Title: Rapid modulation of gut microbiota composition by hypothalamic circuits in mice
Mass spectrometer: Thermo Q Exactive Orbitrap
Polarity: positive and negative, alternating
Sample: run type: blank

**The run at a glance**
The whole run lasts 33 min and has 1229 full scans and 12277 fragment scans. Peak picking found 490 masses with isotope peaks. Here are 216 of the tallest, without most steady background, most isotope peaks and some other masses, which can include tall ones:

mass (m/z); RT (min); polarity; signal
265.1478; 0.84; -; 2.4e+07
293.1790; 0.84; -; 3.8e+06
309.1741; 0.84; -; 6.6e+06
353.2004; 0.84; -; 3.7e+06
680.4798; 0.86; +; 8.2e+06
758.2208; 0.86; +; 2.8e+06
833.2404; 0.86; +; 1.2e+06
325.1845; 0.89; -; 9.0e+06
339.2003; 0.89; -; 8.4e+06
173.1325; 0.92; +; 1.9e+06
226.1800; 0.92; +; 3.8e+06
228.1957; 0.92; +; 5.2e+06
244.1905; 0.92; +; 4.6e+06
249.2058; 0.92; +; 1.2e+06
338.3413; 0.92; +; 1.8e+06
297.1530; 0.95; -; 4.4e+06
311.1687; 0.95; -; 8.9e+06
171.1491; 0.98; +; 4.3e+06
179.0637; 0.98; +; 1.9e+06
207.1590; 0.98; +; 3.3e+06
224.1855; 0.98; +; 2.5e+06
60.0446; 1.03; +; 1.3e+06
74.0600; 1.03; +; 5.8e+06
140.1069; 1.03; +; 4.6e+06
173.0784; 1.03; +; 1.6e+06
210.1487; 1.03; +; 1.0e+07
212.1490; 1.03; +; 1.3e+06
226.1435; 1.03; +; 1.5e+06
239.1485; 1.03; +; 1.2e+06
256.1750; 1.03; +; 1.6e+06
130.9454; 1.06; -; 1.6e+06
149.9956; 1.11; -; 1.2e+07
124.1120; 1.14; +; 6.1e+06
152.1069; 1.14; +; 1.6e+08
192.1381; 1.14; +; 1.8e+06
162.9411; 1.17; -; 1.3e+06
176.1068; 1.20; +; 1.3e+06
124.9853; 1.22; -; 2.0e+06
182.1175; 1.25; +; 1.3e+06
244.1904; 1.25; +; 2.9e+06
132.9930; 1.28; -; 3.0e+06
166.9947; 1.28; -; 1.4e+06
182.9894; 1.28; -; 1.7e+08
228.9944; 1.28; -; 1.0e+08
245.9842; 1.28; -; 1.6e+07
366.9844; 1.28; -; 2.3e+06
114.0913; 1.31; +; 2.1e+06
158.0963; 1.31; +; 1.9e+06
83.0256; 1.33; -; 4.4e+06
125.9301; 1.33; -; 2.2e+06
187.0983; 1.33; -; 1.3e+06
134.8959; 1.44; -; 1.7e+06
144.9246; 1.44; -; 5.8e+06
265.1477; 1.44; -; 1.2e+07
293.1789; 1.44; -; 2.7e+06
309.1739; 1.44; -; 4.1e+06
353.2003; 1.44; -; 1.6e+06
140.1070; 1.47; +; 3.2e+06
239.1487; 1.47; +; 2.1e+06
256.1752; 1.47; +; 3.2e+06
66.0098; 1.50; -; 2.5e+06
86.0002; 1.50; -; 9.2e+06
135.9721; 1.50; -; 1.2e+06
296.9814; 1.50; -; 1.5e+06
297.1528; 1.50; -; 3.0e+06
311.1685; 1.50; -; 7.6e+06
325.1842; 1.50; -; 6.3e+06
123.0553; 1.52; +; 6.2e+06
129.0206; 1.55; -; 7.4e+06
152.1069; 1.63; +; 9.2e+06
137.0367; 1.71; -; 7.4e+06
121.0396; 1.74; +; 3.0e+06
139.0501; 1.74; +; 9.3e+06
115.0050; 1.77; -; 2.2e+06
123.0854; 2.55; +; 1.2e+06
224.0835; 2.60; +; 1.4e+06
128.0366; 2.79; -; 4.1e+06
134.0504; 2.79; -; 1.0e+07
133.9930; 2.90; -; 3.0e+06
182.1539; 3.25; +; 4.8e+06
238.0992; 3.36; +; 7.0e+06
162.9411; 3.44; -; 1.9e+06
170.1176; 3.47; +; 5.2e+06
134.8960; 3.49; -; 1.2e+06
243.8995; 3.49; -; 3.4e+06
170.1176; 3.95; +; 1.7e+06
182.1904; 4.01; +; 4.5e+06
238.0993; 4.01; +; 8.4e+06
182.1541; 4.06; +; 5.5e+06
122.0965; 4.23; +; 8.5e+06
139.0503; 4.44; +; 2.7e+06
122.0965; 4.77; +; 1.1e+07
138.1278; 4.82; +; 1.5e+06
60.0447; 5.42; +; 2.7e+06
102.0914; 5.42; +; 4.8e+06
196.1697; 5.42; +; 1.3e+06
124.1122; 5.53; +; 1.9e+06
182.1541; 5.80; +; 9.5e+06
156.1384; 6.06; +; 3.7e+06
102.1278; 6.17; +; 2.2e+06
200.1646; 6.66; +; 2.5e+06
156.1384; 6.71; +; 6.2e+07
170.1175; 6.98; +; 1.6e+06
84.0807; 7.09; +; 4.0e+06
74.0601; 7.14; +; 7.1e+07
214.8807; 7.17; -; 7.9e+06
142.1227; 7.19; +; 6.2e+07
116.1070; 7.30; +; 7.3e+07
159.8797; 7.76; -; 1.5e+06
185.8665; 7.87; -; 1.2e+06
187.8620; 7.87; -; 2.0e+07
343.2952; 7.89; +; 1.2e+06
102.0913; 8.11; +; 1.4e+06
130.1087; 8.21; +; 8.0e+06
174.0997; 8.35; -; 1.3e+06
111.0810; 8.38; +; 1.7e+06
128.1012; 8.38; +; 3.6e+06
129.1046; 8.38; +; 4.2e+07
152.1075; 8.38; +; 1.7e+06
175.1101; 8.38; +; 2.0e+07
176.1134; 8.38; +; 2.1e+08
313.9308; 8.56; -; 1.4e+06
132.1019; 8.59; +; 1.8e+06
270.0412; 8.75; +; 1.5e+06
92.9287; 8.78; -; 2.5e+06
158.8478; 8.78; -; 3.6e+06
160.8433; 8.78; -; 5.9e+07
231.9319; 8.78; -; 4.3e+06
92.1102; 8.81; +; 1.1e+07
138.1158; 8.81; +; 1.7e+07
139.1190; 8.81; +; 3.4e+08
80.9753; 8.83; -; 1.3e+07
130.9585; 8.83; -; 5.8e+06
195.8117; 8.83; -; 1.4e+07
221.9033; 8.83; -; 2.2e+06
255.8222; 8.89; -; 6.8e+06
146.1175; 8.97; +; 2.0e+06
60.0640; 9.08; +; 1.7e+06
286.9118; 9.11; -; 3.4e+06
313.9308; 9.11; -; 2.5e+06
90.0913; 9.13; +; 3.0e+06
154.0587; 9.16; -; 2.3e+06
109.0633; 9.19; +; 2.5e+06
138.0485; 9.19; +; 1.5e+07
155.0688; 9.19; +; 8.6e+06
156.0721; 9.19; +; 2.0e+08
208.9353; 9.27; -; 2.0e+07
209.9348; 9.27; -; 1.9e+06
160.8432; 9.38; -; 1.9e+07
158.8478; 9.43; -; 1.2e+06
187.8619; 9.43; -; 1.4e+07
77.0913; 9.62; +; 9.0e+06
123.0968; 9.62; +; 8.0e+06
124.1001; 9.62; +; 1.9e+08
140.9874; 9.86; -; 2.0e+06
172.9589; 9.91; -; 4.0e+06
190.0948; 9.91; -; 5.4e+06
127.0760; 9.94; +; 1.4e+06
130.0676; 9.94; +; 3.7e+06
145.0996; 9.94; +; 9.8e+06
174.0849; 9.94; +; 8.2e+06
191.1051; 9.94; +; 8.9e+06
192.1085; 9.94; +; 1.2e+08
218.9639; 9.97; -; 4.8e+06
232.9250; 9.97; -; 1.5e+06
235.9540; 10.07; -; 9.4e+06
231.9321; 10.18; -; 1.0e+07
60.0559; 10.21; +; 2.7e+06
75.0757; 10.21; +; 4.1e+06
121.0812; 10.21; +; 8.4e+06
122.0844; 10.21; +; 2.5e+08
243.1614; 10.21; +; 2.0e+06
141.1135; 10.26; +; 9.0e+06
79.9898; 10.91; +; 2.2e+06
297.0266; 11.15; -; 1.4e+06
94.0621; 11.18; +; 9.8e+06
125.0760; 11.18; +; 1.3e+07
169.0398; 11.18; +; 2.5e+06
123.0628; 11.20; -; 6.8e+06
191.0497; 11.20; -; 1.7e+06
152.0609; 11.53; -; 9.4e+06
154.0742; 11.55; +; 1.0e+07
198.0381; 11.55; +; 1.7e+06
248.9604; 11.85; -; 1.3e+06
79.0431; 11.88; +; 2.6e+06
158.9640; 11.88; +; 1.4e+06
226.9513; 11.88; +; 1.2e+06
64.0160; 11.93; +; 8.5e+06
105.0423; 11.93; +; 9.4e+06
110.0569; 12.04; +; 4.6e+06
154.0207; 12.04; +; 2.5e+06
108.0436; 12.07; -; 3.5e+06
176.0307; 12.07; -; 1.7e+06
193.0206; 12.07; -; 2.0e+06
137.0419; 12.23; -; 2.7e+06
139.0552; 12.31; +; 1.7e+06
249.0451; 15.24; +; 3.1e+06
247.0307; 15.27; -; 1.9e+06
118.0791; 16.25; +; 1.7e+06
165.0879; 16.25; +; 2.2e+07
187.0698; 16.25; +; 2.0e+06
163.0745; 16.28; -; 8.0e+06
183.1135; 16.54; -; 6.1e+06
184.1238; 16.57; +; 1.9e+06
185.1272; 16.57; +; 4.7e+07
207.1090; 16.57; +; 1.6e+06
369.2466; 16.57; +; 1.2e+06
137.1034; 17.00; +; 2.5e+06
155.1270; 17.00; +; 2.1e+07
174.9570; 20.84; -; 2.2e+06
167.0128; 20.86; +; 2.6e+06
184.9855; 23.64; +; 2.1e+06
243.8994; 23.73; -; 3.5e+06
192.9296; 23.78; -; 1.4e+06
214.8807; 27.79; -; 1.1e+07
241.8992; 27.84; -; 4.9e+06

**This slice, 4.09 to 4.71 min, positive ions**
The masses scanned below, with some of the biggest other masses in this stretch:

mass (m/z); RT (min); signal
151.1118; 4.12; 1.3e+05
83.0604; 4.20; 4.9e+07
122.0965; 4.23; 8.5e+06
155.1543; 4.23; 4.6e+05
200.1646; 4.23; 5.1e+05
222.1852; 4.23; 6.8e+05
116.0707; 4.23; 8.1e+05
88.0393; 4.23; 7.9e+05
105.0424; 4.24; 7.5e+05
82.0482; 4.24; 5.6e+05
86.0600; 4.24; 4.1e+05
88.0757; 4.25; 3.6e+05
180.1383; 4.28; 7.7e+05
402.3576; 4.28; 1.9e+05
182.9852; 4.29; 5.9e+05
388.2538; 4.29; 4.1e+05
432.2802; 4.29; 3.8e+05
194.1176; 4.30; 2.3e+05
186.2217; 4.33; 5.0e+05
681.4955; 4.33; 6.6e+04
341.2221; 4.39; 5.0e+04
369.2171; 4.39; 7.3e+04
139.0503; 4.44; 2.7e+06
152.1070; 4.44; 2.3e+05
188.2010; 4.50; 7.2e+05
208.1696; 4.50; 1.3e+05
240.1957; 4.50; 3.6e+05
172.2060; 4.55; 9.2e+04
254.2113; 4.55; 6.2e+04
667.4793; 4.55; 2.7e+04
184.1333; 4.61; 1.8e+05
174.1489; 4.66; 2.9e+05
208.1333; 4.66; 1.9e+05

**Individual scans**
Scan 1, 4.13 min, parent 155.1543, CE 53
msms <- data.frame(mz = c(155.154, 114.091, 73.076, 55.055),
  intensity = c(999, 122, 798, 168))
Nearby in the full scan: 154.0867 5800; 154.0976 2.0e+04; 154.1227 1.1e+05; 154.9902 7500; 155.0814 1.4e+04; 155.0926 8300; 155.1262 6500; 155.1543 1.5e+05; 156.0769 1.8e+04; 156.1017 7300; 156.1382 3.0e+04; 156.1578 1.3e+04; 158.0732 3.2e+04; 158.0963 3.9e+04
Composition C9H19N2+; not identified further. Estimated probability 0.98.
Peaks:
  m/z 55.055 C4H7+
  m/z 73.076 C3H9N2+ loss of C6H10
  m/z 155.154 C9H19N2+ (precursor)

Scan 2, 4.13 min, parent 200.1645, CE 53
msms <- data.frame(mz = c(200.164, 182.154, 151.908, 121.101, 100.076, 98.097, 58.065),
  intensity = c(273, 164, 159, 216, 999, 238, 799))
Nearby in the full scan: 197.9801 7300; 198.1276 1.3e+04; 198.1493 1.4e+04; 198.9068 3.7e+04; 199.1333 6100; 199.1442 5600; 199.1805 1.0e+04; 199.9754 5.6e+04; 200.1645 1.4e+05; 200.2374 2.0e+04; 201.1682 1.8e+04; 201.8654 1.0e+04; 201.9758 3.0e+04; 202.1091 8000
Composition C11H22NO2+; not identified further. Estimated probability 0.96.
Peaks:
  m/z 58.065 C3H8N+
  m/z 98.097 C6H12N+
  m/z 100.076 C5H10NO+
  m/z 121.101 C9H13+
  m/z 182.154 C11H20NO+ loss of H2O
  m/z 200.164 C11H22NO2+ (precursor)
Ranked candidates for C11H21NO2 [M+H]+:
  1-(4-hydroxy-2,2,6,6-tetramethylpiperidin-1-yl)ethanone, CC(=O)N1C(C)(C)CC(O)CC1(C)C, p=8%
  CC1C(O)CC2(O)C(C)CN(C)CC12, p=3%
  CC1(C)CC(O)CC(C)(C)N1CC=O (in silico), p=3%
  not listed, p=86%

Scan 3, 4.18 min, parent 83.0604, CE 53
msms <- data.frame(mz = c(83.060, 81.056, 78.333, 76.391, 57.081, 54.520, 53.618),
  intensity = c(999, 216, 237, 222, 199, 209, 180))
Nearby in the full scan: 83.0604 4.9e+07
Composition C4H7N2+; not identified further. A better scan would help confirm this. Much of the strong signal is not assigned to this ion.

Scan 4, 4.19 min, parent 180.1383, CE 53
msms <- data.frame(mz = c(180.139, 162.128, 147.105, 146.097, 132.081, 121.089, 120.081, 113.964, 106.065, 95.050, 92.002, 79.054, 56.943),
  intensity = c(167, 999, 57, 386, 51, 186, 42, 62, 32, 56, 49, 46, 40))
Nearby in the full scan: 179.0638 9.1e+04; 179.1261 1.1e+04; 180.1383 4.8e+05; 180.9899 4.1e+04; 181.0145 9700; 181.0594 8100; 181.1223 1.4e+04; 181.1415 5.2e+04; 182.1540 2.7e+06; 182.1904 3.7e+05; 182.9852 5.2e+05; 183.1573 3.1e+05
Composition C11H18NO+; not identified further. Estimated probability 1.00.
Peaks:
  m/z 79.054 C6H7+
  m/z 95.050 C6H7O+ loss of C5H11N
  m/z 120.081 C8H10N+ loss of C3H8O
  m/z 121.089 C8H11N+•
  m/z 132.081 C9H10N+
  m/z 146.097 C10H12N+
  m/z 162.128 C11H16N+ loss of H2O
  m/z 180.139 C11H18NO+ (precursor)

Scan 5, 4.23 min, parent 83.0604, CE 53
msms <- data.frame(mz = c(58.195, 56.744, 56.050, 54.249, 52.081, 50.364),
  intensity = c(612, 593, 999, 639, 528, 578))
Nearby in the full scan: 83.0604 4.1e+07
Composition C4H7N2+; not identified further. A better scan would help confirm this. Much of the strong signal is not assigned to this ion.

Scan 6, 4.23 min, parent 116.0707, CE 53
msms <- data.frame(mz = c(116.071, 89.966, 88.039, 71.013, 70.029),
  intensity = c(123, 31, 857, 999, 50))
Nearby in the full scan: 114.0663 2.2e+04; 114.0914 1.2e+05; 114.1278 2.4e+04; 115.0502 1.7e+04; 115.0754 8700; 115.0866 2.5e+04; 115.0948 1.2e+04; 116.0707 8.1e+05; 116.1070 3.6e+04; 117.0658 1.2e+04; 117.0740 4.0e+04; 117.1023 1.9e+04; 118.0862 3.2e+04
C5H10NO2+; most likely C5H9NO2 as [M+H]+. No structure assigned. Estimated probability 0.94.
Peaks:
  m/z 70.029 C3H4NO+ loss of C2H6O
  m/z 71.013 C3H3O2+ loss of C2H7N
  m/z 88.039 C3H6NO2+ loss of C2H4
  m/z 116.071 C5H10NO2+ (precursor)

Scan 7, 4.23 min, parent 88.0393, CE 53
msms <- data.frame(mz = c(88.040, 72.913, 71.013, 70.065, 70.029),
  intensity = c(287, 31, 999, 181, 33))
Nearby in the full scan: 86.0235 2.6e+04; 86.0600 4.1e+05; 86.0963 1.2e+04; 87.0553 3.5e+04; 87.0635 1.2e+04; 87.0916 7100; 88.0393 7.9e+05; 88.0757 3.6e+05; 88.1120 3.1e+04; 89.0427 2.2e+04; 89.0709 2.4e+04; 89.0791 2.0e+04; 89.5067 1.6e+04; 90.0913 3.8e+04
Composition C3H6NO2+; not identified further. Estimated probability 1.00.
Peaks:
  m/z 71.013 C3H3O2+ loss of NH3
  m/z 88.040 C3H6NO2+ (precursor)

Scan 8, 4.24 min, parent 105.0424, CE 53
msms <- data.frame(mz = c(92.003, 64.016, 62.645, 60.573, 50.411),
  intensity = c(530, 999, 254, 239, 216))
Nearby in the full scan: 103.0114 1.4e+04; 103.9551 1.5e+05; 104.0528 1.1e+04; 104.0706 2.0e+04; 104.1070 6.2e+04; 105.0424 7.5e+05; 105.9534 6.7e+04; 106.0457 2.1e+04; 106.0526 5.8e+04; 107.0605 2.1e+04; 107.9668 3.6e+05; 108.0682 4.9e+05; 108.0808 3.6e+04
Tentative composition C4H6N2Na+. Another ion of the same compound would help confirm this. Much of the strong signal is not assigned to this ion.

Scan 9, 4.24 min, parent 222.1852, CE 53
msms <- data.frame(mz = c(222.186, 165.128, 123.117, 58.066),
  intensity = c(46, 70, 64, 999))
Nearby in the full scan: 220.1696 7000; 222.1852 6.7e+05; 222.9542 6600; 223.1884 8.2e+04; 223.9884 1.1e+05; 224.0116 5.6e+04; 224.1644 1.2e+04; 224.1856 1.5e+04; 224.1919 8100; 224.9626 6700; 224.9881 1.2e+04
Composition C14H24NO+; not identified further. Estimated probability 0.98.
Peaks:
  m/z 58.066 C3H8N+
  m/z 123.117 C9H15+ loss of C5H9NO
  m/z 165.128 C11H17O+ loss of C3H7N
  m/z 222.186 C14H24NO+ (precursor)

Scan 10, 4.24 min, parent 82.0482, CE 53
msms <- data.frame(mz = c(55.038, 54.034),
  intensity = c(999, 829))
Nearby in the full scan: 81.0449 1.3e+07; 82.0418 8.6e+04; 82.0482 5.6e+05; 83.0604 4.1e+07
Composition C4H5N2+; not identified further. What was isolated is the M+1 isotope of that ion.

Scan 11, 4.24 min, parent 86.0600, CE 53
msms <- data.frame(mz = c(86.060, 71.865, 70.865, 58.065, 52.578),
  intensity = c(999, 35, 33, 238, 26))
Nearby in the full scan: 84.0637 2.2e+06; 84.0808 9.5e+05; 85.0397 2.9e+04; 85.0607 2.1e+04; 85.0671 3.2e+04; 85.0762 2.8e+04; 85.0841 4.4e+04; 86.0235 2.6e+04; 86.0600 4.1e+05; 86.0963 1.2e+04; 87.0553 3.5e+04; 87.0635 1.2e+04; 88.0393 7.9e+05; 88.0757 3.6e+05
Composition C4H8NO+; not identified further. A better scan would help confirm this. Estimated probability 0.97.
Peaks:
  m/z 58.065 C3H8N+ loss of CO
  m/z 86.060 C4H8NO+ (precursor)

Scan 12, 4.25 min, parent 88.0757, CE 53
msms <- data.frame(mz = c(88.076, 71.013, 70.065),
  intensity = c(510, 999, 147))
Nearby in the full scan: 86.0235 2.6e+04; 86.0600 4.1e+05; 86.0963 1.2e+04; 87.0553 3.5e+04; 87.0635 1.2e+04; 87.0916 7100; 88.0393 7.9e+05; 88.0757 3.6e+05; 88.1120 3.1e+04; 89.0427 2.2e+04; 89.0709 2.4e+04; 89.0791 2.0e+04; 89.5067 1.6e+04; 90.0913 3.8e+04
C4H10NO+; most likely C4H9NO as [M+H]+. No structure assigned. Much of the strong signal is not assigned to this ion. The spectrum may be mixed.

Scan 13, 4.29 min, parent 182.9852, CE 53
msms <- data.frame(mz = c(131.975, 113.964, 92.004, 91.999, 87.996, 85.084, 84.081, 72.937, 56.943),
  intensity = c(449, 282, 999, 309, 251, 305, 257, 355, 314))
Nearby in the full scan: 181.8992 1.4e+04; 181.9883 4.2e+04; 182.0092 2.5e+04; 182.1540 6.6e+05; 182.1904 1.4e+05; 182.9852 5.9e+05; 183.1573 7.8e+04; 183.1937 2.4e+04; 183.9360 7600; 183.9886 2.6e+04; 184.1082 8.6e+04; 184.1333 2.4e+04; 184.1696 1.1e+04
Likely inorganic or metal-containing ion. A better scan would help confirm this. Estimated probability 0.78.

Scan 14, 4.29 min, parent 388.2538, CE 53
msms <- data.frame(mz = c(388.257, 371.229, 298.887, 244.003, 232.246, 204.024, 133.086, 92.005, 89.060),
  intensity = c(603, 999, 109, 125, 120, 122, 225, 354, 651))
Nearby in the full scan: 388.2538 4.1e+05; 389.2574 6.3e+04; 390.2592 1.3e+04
[M+NH4]+ of C16H34O9; best candidate, uncertain: Octaethylene glycol, OCCOCCOCCOCCOCCOCCOCCOCCO. Estimated probability 0.52. Class: Organooxygen compounds.
Peaks:
  m/z 89.060 C4H9O2+
  m/z 133.086 C6H13O3+
  m/z 371.229 C16H35O9+ loss of NH3
  m/z 388.257 C16H38NO9+ (precursor)
Ranked candidates for C16H34O9 [M+NH4]+:
  Octaethylene glycol, OCCOCCOCCOCCOCCOCCOCCOCCO, p=52%
  not listed, p=48%

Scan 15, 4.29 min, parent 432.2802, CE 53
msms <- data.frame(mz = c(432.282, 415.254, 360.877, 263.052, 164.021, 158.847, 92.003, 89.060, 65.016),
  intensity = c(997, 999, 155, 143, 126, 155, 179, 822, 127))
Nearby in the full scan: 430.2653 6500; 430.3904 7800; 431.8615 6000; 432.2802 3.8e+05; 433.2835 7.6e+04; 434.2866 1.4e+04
Likely Nonaethylene glycol, OCCOCCOCCOCCOCCOCCOCCOCCOCCO (C18H38O10, [M+NH4]+). Estimated probability 0.81. Class: Organooxygen compounds. A better scan would help confirm this.
Peaks:
  m/z 89.060 C4H9O2+ from *CCOCCO
  m/z 415.254 C18H39O10+ loss of NH3
  m/z 432.282 C18H42NO10+ (precursor)
Ranked candidates for C18H38O10 [M+NH4]+:
  Nonaethylene glycol, OCCOCCOCCOCCOCCOCCOCCOCCOCCO, p=81%
  not listed, p=19%

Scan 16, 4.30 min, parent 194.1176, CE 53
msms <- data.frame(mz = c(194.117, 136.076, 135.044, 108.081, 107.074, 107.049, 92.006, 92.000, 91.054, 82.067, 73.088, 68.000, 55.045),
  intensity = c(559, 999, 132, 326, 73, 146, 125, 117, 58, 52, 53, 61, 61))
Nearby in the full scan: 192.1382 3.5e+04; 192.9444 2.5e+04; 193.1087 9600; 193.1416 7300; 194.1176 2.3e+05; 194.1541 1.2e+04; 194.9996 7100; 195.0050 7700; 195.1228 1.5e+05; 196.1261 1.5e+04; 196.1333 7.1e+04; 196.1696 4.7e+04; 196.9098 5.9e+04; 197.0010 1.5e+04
Losses from the precursor: C3H9N to 135.044.

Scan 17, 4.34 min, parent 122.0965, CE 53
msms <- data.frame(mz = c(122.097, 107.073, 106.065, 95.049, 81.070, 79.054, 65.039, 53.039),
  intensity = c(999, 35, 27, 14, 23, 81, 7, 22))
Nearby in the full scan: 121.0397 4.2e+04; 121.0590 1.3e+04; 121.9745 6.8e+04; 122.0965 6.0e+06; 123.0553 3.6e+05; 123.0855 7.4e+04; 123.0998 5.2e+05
[M+H]+ of C8H11N; best candidate, uncertain: 2,4,6-Trimethylpyridine, Cc1cc(C)nc(C)c1. Estimated probability 0.51. Class: Pyridines and derivatives.
Peaks:
  m/z 53.039 C4H5+ loss of C4H7N
  m/z 65.039 C5H5+ loss of C3H7N
  m/z 79.054 C6H7+ loss of C2H5N
  m/z 81.070 C6H9+ loss of C2H3N
  m/z 106.065 C7H8N+ loss of CH4
  m/z 107.073 C7H9N+•
  m/z 122.097 C8H12N+ (precursor)
Ranked candidates for C8H11N [M+H]+:
  2,4,6-Trimethylpyridine, Cc1cc(C)nc(C)c1, p=51%
  2,3,6-trimethylpyridine, Cc1ccc(C)c(C)n1, p=6%
  not listed, p=43%

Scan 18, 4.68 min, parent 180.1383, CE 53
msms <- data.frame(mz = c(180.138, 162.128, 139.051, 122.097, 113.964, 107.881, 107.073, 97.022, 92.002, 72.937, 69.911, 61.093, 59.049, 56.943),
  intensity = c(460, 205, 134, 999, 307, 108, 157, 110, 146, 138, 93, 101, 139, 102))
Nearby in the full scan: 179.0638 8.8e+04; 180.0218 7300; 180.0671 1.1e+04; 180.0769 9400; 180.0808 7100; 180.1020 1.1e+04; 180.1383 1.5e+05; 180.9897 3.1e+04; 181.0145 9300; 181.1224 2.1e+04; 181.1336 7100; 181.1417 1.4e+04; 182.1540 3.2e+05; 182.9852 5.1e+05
Composition C11H18NO+; not identified further. Estimated probability 0.98. Class: Benzene and substituted derivatives. A better scan would help confirm this.
Peaks:
  m/z 59.049 C3H7O+
  m/z 107.073 C7H9N+•
  m/z 122.097 C8H12N+ loss of C3H6O
  m/z 162.128 C11H16N+ loss of H2O
  m/z 180.138 C11H18NO+ (precursor)

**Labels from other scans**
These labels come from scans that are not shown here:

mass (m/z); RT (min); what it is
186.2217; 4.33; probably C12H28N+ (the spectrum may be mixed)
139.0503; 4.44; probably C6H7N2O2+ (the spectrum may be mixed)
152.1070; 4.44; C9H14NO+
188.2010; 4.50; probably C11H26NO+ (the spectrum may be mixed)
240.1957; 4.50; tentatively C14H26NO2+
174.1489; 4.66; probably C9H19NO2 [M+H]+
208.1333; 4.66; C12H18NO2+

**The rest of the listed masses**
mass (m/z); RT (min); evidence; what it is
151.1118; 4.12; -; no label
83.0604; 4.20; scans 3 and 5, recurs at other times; probably C4H7N2+ (the spectrum may be mixed) (perhaps background, or a peak's tail)
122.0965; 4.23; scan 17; tentatively 2,4,6-Trimethylpyridine, C8H11N [M+H]+, usually a lab contaminant
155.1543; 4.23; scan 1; C9H19N2+
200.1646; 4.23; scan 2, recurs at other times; C11H22NO2+ (perhaps background, or a peak's tail)
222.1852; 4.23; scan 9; C14H24NO+
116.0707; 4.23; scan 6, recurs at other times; probably C5H9NO2 [M+H]+ (perhaps background, or a peak's tail)
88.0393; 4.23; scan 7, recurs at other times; C3H6NO2+ (perhaps background, or a peak's tail)
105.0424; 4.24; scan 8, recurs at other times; tentatively C4H6N2Na+ (the spectrum may be mixed) (perhaps background, or a peak's tail)
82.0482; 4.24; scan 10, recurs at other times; perhaps an isotope peak of C4H5N2+ (perhaps background, or a peak's tail)
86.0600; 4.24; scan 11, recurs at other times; probably C4H8NO+ (perhaps background, or a peak's tail)
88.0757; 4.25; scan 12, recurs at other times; probably C4H9NO [M+H]+ (the spectrum may be mixed) (perhaps background, or a peak's tail)
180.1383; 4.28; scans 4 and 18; C11H18NO+
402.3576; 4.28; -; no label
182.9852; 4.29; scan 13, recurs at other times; probably an inorganic or metal-containing ion (perhaps background, or a peak's tail)
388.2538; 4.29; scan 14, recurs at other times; tentatively Octaethylene glycol, C16H34O9 [M+NH4]+, usually a lab contaminant (perhaps background, or a peak's tail)
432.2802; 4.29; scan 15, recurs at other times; likely Nonaethylene glycol, C18H38O10 [M+NH4]+, usually a lab contaminant (perhaps background, or a peak's tail)
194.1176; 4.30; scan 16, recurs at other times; no label (perhaps background, or a peak's tail)
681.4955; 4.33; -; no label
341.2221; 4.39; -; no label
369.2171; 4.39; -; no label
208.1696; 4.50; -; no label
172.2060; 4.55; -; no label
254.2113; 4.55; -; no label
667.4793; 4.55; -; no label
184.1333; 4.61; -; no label